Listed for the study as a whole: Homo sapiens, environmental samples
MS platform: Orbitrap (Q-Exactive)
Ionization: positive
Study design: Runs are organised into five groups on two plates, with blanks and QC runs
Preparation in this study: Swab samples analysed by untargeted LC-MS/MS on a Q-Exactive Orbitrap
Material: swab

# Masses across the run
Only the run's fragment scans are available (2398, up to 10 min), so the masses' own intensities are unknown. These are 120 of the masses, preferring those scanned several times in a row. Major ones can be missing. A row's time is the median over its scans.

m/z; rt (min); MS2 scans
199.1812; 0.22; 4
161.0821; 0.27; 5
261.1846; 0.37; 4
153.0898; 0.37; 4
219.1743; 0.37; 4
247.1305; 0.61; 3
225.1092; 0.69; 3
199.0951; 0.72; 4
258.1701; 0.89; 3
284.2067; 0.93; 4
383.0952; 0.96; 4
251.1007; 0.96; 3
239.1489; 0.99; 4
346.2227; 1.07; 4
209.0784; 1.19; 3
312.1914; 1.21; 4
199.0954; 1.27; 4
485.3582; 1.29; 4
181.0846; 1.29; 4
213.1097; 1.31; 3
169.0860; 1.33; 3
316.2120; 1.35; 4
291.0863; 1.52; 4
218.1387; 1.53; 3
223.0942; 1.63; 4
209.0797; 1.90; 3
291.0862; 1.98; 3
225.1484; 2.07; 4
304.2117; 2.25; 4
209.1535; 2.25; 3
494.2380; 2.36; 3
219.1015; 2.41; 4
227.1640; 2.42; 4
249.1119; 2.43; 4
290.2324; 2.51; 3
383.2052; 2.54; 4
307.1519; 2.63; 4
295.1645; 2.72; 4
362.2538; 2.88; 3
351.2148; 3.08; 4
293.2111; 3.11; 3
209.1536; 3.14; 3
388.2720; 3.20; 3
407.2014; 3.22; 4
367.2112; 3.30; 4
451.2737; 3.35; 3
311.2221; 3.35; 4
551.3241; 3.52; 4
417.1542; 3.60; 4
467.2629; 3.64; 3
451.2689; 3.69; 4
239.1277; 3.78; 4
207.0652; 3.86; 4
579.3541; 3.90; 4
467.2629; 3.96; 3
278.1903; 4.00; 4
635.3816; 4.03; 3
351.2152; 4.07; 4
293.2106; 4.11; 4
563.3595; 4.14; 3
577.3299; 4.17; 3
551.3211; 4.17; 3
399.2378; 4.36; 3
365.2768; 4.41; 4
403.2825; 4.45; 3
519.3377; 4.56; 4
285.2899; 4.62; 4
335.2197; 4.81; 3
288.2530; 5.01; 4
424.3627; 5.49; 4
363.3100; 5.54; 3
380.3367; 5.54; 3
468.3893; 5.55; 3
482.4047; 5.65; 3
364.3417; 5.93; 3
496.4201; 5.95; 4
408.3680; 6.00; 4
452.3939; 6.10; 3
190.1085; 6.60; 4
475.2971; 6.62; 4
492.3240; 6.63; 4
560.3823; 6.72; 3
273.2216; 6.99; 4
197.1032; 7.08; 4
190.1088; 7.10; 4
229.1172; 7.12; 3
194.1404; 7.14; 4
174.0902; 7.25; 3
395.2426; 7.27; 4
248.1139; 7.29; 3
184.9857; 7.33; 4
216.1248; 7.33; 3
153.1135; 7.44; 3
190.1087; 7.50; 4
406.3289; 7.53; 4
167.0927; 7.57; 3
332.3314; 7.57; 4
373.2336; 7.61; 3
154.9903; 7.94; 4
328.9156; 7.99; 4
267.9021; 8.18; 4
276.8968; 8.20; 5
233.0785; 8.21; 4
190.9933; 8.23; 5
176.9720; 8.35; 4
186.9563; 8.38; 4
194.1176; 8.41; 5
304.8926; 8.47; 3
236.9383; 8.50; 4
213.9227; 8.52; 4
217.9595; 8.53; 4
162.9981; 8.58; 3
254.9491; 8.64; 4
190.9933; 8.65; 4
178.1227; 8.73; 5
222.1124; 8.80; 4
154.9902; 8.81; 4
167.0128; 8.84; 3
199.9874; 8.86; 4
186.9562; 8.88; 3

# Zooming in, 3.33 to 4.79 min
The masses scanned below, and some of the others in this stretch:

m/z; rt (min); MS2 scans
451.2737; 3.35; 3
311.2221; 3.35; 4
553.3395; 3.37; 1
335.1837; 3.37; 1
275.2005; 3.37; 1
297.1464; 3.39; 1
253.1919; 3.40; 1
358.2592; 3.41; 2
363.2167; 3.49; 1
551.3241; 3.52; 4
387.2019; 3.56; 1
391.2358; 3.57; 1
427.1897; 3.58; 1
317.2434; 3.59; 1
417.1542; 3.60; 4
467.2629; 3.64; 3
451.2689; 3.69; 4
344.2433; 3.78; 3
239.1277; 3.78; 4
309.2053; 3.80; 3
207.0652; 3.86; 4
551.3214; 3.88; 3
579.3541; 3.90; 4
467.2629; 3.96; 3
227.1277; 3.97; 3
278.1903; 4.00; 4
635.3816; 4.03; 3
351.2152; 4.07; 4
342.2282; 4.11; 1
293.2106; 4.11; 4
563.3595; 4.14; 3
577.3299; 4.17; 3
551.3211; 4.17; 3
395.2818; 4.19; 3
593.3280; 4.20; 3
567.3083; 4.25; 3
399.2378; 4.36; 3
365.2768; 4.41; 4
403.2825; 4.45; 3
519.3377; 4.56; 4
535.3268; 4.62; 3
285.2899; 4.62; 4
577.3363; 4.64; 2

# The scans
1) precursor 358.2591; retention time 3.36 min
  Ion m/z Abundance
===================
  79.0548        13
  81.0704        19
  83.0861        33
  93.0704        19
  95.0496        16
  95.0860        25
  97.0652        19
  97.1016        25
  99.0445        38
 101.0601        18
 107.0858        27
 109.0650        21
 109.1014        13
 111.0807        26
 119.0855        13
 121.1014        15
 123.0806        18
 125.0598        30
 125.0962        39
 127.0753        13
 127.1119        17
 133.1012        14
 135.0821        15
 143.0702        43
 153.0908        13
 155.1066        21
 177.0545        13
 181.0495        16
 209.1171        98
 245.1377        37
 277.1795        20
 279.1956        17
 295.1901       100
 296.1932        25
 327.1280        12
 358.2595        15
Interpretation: Ion formula probably C19H36NO5+. A better scan would help confirm this. Confidence 0.79.
Peak formulas, by exact mass: 358.2595 precursor | 295.1901 C17H27O4+ | 279.1956 C17H27O3+ | 277.1795 C17H25O3+ | 245.1377 C12H21O5+ | 181.0495 C9H9O4+ | 177.0545 C10H9O3+ | 155.1066 C9H15O2+ | 153.0908 C9H13O2+ | 143.0702 C7H11O3+ | 133.1012 C10H13+ | 127.1119 C8H15O+ | 127.0753 C7H11O2+ | 125.0962 C8H13O+ | 125.0598 C7H9O2+ | 123.0806 C8H11O+ | 121.1014 C9H13+ | 119.0855 C9H11+ | 111.0807 C7H11O+ | 109.1014 C8H13+ | 109.0650 C7H9O+ | 107.0858 C8H11+ | 101.0601 C5H9O2+ | 99.0445 C5H7O2+ | 97.1016 C7H13+ | 97.0652 C6H9O+ | 95.0860 C7H11+ | 95.0496 C6H7O+ | 93.0704 C7H9+ | 83.0861 C6H11+ | 81.0704 C6H9+ | 79.0548 C6H7+

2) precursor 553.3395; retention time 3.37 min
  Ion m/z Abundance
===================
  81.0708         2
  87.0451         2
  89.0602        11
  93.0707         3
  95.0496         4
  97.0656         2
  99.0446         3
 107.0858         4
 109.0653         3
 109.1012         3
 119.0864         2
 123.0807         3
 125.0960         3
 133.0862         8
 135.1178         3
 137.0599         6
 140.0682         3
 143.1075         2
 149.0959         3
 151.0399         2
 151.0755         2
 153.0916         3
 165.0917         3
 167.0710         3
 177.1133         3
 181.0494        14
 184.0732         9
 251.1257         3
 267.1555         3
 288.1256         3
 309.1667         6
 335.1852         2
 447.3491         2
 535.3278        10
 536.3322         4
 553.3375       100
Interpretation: Mass differences fit H2O to 535.3278. Low-mass fragments fit 167.0710 C9H11O3+, 165.0917 C10H13O2+, 153.0916 C9H13O2+, 143.1075 C8H15O2+, 133.0862 C6H13O3+, 125.0960 C8H13O+, 123.0807 C8H11O+, 109.1012 C8H13+, 109.0653 C7H9O+, 107.0858 C8H11+, 99.0446 C5H7O2+, 95.0496 C6H7O+, 89.0602 C4H9O2+. Commonly read as 133.0862 (polyethylene glycol unit), 89.0602 (polyethylene glycol unit), though other structures fit. Formula: undetermined. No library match.

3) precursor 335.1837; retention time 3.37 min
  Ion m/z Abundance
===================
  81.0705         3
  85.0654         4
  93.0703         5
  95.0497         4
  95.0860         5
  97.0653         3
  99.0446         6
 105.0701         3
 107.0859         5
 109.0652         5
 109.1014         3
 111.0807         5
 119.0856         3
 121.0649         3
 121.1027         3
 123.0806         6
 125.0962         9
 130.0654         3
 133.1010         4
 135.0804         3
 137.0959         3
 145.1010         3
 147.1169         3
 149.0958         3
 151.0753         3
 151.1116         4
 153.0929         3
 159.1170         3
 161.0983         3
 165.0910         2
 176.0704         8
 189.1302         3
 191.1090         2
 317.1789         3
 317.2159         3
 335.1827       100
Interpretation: Ion C17H28NaO5+, likely [M+Na]+ of C17H28O5; structure open. A better scan would help confirm this. Confidence 0.71.
Peak formulas, by exact mass: 335.1827 precursor | 165.0910 C10H13O2+ | 159.1170 C12H15+ | 151.1116 C10H15O+ | 151.0753 C9H11O2+ | 149.0958 C10H13O+ | 147.1169 C11H15+ | 145.1010 C11H13+ | 137.0959 C9H13O+ | 135.0804 C9H11O+ | 133.1010 C10H13+ | 125.0962 C8H13O+ | 123.0806 C8H11O+ | 121.0649 C8H9O+ | 119.0856 C9H11+ | 111.0807 C7H11O+ | 109.1014 C8H13+ | 109.0652 C7H9O+ | 107.0859 C8H11+ | 105.0701 C8H9+ | 99.0446 C5H7O2+ | 97.0653 C6H9O+ | 95.0860 C7H11+ | 95.0497 C6H7O+ | 93.0703 C7H9+ | 85.0654 C5H9O+ | 81.0705 C6H9+

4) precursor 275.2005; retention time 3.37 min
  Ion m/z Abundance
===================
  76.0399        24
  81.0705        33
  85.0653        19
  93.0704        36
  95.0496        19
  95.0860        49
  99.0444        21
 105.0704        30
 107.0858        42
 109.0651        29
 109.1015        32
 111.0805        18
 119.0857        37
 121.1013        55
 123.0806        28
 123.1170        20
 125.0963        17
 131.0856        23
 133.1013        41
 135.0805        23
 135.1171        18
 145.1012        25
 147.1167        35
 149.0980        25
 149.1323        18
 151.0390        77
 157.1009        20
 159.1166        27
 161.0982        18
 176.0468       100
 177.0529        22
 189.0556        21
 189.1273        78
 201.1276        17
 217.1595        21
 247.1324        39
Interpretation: Ion formula C18H27O2+; adduct and structure open. Confidence 1.00.
Peak formulas, by exact mass: 217.1595 C15H21O+ (C3H6O lost) | 201.1276 C14H17O+ (C4H10O lost) | 189.1273 C13H17O+ (C5H10O lost) | 159.1166 C12H15+ | 157.1009 C12H13+ | 149.1323 C11H17+ | 147.1167 C11H15+ | 145.1012 C11H13+ | 135.1171 C10H15+ | 135.0805 C9H11O+ | 133.1013 C10H13+ | 131.0856 C10H11+ | 125.0963 C8H13O+ | 123.1170 C9H15+ | 123.0806 C8H11O+ | 121.1013 C9H13+ | 119.0857 C9H11+ | 111.0805 C7H11O+ | 109.1015 C8H13+ | 109.0651 C7H9O+ | 107.0858 C8H11+ | 105.0704 C8H9+ | 99.0444 C5H7O2+ | 95.0860 C7H11+ | 95.0496 C6H7O+ | 93.0704 C7H9+ | 85.0653 C5H9O+ | 81.0705 C6H9+

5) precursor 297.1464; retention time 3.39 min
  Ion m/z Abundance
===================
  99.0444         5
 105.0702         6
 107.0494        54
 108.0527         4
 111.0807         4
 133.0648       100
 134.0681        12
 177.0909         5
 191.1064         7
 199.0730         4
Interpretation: Candidate ion formulas, none certain: C12H26O6P+ 0.84; C17H22NaO3+ 0.13. If right, neutral C12H25O6P, [M+H]+. If C12H26O6P+: assigned ions: 199.0730 C6H16O5P+, 191.1064 C12H15O2+, 177.0909 C11H13O2+, 133.0648 C9H9O+, 111.0807 C7H11O+, 107.0494 C7H7O+, 105.0702 C8H9+, 99.0444 C5H7O2+. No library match.

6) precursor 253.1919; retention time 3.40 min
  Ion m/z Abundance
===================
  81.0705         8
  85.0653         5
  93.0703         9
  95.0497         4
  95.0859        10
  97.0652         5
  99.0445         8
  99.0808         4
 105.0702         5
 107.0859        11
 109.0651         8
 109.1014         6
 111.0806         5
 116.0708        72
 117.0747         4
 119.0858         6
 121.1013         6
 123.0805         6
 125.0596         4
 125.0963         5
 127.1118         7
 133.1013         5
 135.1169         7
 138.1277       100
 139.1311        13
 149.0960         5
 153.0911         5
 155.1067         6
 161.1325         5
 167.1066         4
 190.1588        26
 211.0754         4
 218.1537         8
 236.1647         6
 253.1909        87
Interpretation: Ion formula probably C14H25N2O2+. Confidence 0.66.
Peak formulas, by exact mass: 253.1909 precursor | 236.1647 C14H22NO2+ (NH3 lost) | 218.1537 C14H20NO+ (H2O + NH3 lost) | 190.1588 C13H20N+ (CH5NO2 lost) | 167.1066 C10H15O2+ (C4H10N2 lost) | 161.1325 C12H17+ (C2H8N2O2 lost) | 155.1067 C9H15O2+ (C5H10N2 lost) | 153.0911 C9H13O2+ | 149.0960 C10H13O+ | 138.1277 C9H16N+ | 135.1169 C10H15+ | 133.1013 C10H13+ | 127.1118 C8H15O+ | 125.0963 C8H13O+ | 125.0596 C7H9O2+ | 123.0805 C8H11O+ | 121.1013 C9H13+ | 119.0858 C9H11+ | 116.0708 C5H10NO2+ | 111.0806 C7H11O+ | 109.1014 C8H13+ | 109.0651 C7H9O+ | 107.0859 C8H11+ | 105.0702 C8H9+ | 99.0808 C6H11O+ | 99.0445 C5H7O2+ | 97.0652 C6H9O+ | 95.0859 C7H11+ | 95.0497 C6H7O+ | 93.0703 C7H9+ | 85.0653 C5H9O+ | 81.0705 C6H9+

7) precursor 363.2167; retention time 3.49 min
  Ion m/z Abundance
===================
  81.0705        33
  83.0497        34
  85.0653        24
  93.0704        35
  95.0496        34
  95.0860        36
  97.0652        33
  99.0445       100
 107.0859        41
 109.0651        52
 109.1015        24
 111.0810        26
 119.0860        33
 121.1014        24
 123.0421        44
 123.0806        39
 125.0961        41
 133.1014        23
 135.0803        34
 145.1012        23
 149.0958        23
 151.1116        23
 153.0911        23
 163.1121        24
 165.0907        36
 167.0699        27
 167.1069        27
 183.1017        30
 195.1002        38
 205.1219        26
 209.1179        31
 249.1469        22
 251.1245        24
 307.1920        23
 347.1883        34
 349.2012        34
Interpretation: Ion formula C21H31O5+; adduct and structure open. Confidence 0.94.
Peak formulas, by exact mass: 349.2012 C20H29O5+ (CH2 lost) | 209.1179 C12H17O3+ | 205.1219 C13H17O2+ | 183.1017 C10H15O3+ | 167.1069 C10H15O2+ | 167.0699 C9H11O3+ | 165.0907 C10H13O2+ | 163.1121 C11H15O+ | 153.0911 C9H13O2+ | 151.1116 C10H15O+ | 149.0958 C10H13O+ | 145.1012 C11H13+ | 135.0803 C9H11O+ | 133.1014 C10H13+ | 125.0961 C8H13O+ | 123.0806 C8H11O+ | 121.1014 C9H13+ | 119.0860 C9H11+ | 111.0810 C7H11O+ | 109.1015 C8H13+ | 109.0651 C7H9O+ | 107.0859 C8H11+ | 99.0445 C5H7O2+ | 97.0652 C6H9O+ | 95.0860 C7H11+ | 95.0496 C6H7O+ | 93.0704 C7H9+ | 85.0653 C5H9O+ | 83.0497 C5H7O+ | 81.0705 C6H9+

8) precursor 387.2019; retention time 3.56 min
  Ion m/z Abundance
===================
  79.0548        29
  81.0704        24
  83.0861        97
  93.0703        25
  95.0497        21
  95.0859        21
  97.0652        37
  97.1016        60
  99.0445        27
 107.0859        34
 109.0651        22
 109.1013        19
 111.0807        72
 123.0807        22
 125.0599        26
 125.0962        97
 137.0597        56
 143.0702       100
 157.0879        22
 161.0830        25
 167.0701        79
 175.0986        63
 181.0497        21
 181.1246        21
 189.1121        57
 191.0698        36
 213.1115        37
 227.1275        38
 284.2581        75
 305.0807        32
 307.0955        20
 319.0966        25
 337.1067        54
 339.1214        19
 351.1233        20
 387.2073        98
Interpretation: Candidate ion formulas, none certain: C19H31O8+ 0.61. If C19H31O8+: fragments: 227.1275 C12H19O4+, 213.1115 C11H17O4+, 191.0698 C11H11O3+, 189.1121 C9H17O4+, 181.0497 C9H9O4+, 167.0701 C9H11O3+, 143.0702 C7H11O3+, 137.0597 C8H9O2+, 125.0962 C8H13O+, 125.0599 C7H9O2+, 123.0807 C8H11O+, 111.0807 C7H11O+, 109.1013 C8H13+, 109.0651 C7H9O+, 107.0859 C8H11+, 99.0445 C5H7O2+, 97.1016 C7H13+, 97.0652 C6H9O+, 95.0859 C7H11+, 95.0497 C6H7O+, 93.0703 C7H9+, 83.0861 C6H11+, 81.0704 C6H9+, 79.0548 C6H7+. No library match.

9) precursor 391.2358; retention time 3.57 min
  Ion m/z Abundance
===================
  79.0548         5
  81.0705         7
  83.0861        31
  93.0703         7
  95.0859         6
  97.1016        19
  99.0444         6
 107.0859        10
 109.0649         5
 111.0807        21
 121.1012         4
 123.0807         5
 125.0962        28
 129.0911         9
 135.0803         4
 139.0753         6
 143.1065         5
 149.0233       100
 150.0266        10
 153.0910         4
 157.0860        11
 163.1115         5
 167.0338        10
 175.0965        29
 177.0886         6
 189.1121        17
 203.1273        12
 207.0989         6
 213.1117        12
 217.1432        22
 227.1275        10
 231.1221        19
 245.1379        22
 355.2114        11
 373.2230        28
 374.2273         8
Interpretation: Low-mass fragments fit 157.0860 C8H13O3+, 129.0911 C7H13O2+, 125.0962 C8H13O+, 111.0807 C7H11O+, 109.0649 C7H9O+, 107.0859 C8H11+, 99.0444 C5H7O2+, 97.1016 C7H13+, 95.0859 C7H11+, 93.0703 C7H9+, 83.0861 C6H11+, 81.0705 C6H9+. Formula: undetermined. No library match.

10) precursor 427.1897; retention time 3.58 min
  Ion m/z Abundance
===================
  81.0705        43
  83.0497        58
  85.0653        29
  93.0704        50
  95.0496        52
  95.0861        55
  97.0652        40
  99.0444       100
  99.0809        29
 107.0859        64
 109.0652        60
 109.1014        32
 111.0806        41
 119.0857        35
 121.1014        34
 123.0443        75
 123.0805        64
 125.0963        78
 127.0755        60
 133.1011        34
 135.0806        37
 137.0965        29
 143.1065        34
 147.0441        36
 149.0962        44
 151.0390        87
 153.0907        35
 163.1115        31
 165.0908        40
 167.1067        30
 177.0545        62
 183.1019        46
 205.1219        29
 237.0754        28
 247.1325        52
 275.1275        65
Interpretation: Candidate ion formulas, none certain: C28H27O4+ 0.69. If C28H27O4+: fragment formulas: 275.1275 C16H19O4+, 247.1325 C15H19O3+, 205.1219 C13H17O2+, 183.1019 C10H15O3+, 177.0545 C10H9O3+, 167.1067 C10H15O2+, 165.0908 C10H13O2+, 163.1115 C11H15O+, 153.0907 C9H13O2+, 151.0390 C8H7O3+, 149.0962 C10H13O+, 147.0441 C9H7O2+, 143.1065 C8H15O2+, 137.0965 C9H13O+, 135.0806 C9H11O+, 133.1011 C10H13+, 127.0755 C7H11O2+, 125.0963 C8H13O+, 123.0805 C8H11O+, 123.0443 C7H7O2+, 121.1014 C9H13+, 119.0857 C9H11+, 111.0806 C7H11O+, 109.1014 C8H13+, 109.0652 C7H9O+, 107.0859 C8H11+, 99.0809 C6H11O+, 99.0444 C5H7O2+, 97.0652 C6H9O+, 95.0861 C7H11+, 95.0496 C6H7O+, 93.0704 C7H9+, 85.0653 C5H9O+, 83.0497 C5H7O+, 81.0705 C6H9+. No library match.

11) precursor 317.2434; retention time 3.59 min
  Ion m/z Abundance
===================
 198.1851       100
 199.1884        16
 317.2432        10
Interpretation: Likely 2-[2-(decanoylamino)ethyl-(2-hydroxyethyl)amino]acetic acid, CCCCCCCCCC(=O)NCCN(CCO)CC(=O)O (C16H32N2O4, [M+H]+). Confidence 0.77. Class: Carboxylic acids and derivatives.
Peak formulas, by exact mass: 317.2432 precursor | 198.1851 C12H24NO+ from *CCNC(=O)CCCCCCCCC
Ranked candidates for C16H32N2O4 [M+H]+: 2-[2-(decanoylamino)ethyl-(2-hydroxyethyl)amino]acetic acid, CCCCCCCCCC(=O)NCCN(CCO)CC(=O)O (0.77) | something else (0.23)

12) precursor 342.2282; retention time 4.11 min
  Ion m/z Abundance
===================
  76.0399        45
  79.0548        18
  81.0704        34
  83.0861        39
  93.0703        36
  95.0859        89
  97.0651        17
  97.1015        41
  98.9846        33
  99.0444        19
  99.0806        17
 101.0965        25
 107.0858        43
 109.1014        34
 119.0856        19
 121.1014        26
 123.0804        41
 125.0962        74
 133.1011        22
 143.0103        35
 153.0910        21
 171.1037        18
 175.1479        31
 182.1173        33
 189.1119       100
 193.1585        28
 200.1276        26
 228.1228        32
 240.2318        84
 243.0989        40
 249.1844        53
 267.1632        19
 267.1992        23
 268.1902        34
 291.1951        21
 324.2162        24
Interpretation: Ion formula probably C18H32NO5+. Confidence 0.74.
Peak formulas, by exact mass: 324.2162 C18H30NO4+ (H2O lost) | 268.1902 C15H26NO3+ (C3H6O2 lost) | 249.1844 C16H25O2+ (C2H7NO3 lost) | 240.2318 C15H30NO+ | 228.1228 C11H18NO4+ | 200.1276 C10H18NO3+ | 193.1585 C13H21O+ | 189.1119 C9H17O4+ | 182.1173 C10H16NO2+ | 175.1479 C13H19+ | 171.1037 C12H13N+• | 153.0910 C9H13O2+ | 133.1011 C10H13+ | 125.0962 C8H13O+ | 123.0804 C8H11O+ | 121.1014 C9H13+ | 119.0856 C9H11+ | 109.1014 C8H13+ | 107.0858 C8H11+ | 101.0965 C6H13O+ | 99.0806 C6H11O+ | 99.0444 C5H7O2+ | 97.1015 C7H13+ | 97.0651 C6H9O+ | 95.0859 C7H11+ | 93.0703 C7H9+ | 83.0861 C6H11+ | 81.0704 C6H9+ | 79.0548 C6H7+ | 76.0399 C2H6NO2+

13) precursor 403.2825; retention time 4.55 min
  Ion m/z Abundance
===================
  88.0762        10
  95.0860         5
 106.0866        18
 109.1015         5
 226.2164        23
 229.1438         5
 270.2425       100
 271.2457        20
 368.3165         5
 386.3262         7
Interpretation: Low-mass fragments fit 109.1015 C8H13+, 106.0866 C4H12NO2+, 88.0762 C4H10NO+. Formula: undetermined. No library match.

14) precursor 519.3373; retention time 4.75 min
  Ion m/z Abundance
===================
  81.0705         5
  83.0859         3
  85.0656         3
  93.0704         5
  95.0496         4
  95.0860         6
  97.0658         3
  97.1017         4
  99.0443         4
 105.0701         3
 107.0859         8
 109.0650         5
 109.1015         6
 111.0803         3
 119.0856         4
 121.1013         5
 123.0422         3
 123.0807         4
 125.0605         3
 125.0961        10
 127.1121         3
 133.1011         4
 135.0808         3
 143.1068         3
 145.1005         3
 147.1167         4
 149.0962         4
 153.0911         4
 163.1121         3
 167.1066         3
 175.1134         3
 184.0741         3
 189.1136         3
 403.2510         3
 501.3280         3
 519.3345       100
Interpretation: Mass differences fit H2O to 501.3280. Low-mass fragments fit 163.1121 C11H15O+, 149.0962 C10H13O+, 147.1167 C11H15+, 143.1068 C8H15O2+, 135.0808 C9H11O+, 133.1011 C10H13+, 127.1121 C8H15O+, 125.0961 C8H13O+, 125.0605 C7H9O2+, 123.0807 C8H11O+, 121.1013 C9H13+, 119.0856 C9H11+, 111.0803 C7H11O+, 109.1015 C8H13+, 109.0650 C7H9O+, 107.0859 C8H11+, 105.0701 C8H9+, 99.0443 C5H7O2+, 97.1017 C7H13+, 95.0860 C7H11+, 95.0496 C6H7O+, 93.0704 C7H9+, 85.0656 C5H9O+, 83.0859 C6H11+, 81.0705 C6H9+. Formula: undetermined. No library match.

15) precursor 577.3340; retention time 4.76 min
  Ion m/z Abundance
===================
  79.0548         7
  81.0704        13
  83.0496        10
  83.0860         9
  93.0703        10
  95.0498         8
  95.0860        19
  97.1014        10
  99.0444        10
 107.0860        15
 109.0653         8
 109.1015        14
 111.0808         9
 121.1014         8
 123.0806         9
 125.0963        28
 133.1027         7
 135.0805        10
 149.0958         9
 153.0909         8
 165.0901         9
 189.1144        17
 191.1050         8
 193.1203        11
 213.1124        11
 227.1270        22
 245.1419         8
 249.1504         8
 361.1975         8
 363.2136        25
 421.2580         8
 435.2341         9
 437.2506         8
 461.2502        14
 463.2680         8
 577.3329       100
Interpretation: Low-mass fragments fit 135.0805 C9H11O+, 125.0963 C8H13O+, 123.0806 C8H11O+, 121.1014 C9H13+, 111.0808 C7H11O+, 109.1015 C8H13+, 109.0653 C7H9O+, 107.0860 C8H11+, 99.0444 C5H7O2+, 97.1014 C7H13+, 95.0860 C7H11+, 95.0498 C6H7O+, 93.0703 C7H9+, 83.0860 C6H11+, 83.0496 C5H7O+, 81.0704 C6H9+, 79.0548 C6H7+. Formula: undetermined. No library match.

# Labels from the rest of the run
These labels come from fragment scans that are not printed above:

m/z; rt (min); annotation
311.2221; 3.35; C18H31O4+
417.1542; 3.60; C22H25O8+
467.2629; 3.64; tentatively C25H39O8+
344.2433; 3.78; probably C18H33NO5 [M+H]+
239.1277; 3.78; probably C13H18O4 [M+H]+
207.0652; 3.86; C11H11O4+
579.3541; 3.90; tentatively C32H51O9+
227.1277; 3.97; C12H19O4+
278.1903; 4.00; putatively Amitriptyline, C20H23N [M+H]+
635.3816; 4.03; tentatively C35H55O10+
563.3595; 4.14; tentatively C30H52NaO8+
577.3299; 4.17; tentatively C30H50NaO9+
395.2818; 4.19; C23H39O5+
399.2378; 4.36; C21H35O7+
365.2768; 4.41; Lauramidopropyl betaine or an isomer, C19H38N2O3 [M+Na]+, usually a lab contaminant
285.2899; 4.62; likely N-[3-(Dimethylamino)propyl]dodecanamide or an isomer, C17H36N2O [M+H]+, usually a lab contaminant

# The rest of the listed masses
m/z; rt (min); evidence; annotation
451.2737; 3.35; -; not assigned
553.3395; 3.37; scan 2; not assigned
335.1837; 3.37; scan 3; probably C17H28O5 [M+Na]+
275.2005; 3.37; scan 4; C18H27O2+
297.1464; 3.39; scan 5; not assigned
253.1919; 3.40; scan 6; tentatively C14H25N2O2+
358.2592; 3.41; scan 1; tentatively C19H36NO5+
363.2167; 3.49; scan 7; C21H31O5+
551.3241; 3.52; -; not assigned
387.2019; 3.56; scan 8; not assigned
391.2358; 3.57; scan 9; not assigned
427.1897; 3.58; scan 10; not assigned
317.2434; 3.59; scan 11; likely 2-[2-(decanoylamino)ethyl-(2-hydroxyethyl)amino]acetic acid, C16H32N2O4 [M+H]+, usually a lab contaminant
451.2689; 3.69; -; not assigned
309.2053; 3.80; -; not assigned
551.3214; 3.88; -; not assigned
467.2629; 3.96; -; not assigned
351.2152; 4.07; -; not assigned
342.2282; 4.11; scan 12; tentatively C18H32NO5+
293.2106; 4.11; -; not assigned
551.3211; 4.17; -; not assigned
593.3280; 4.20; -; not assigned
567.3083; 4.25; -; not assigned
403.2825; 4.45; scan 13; not assigned
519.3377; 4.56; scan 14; not assigned
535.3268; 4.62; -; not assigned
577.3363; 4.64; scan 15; not assigned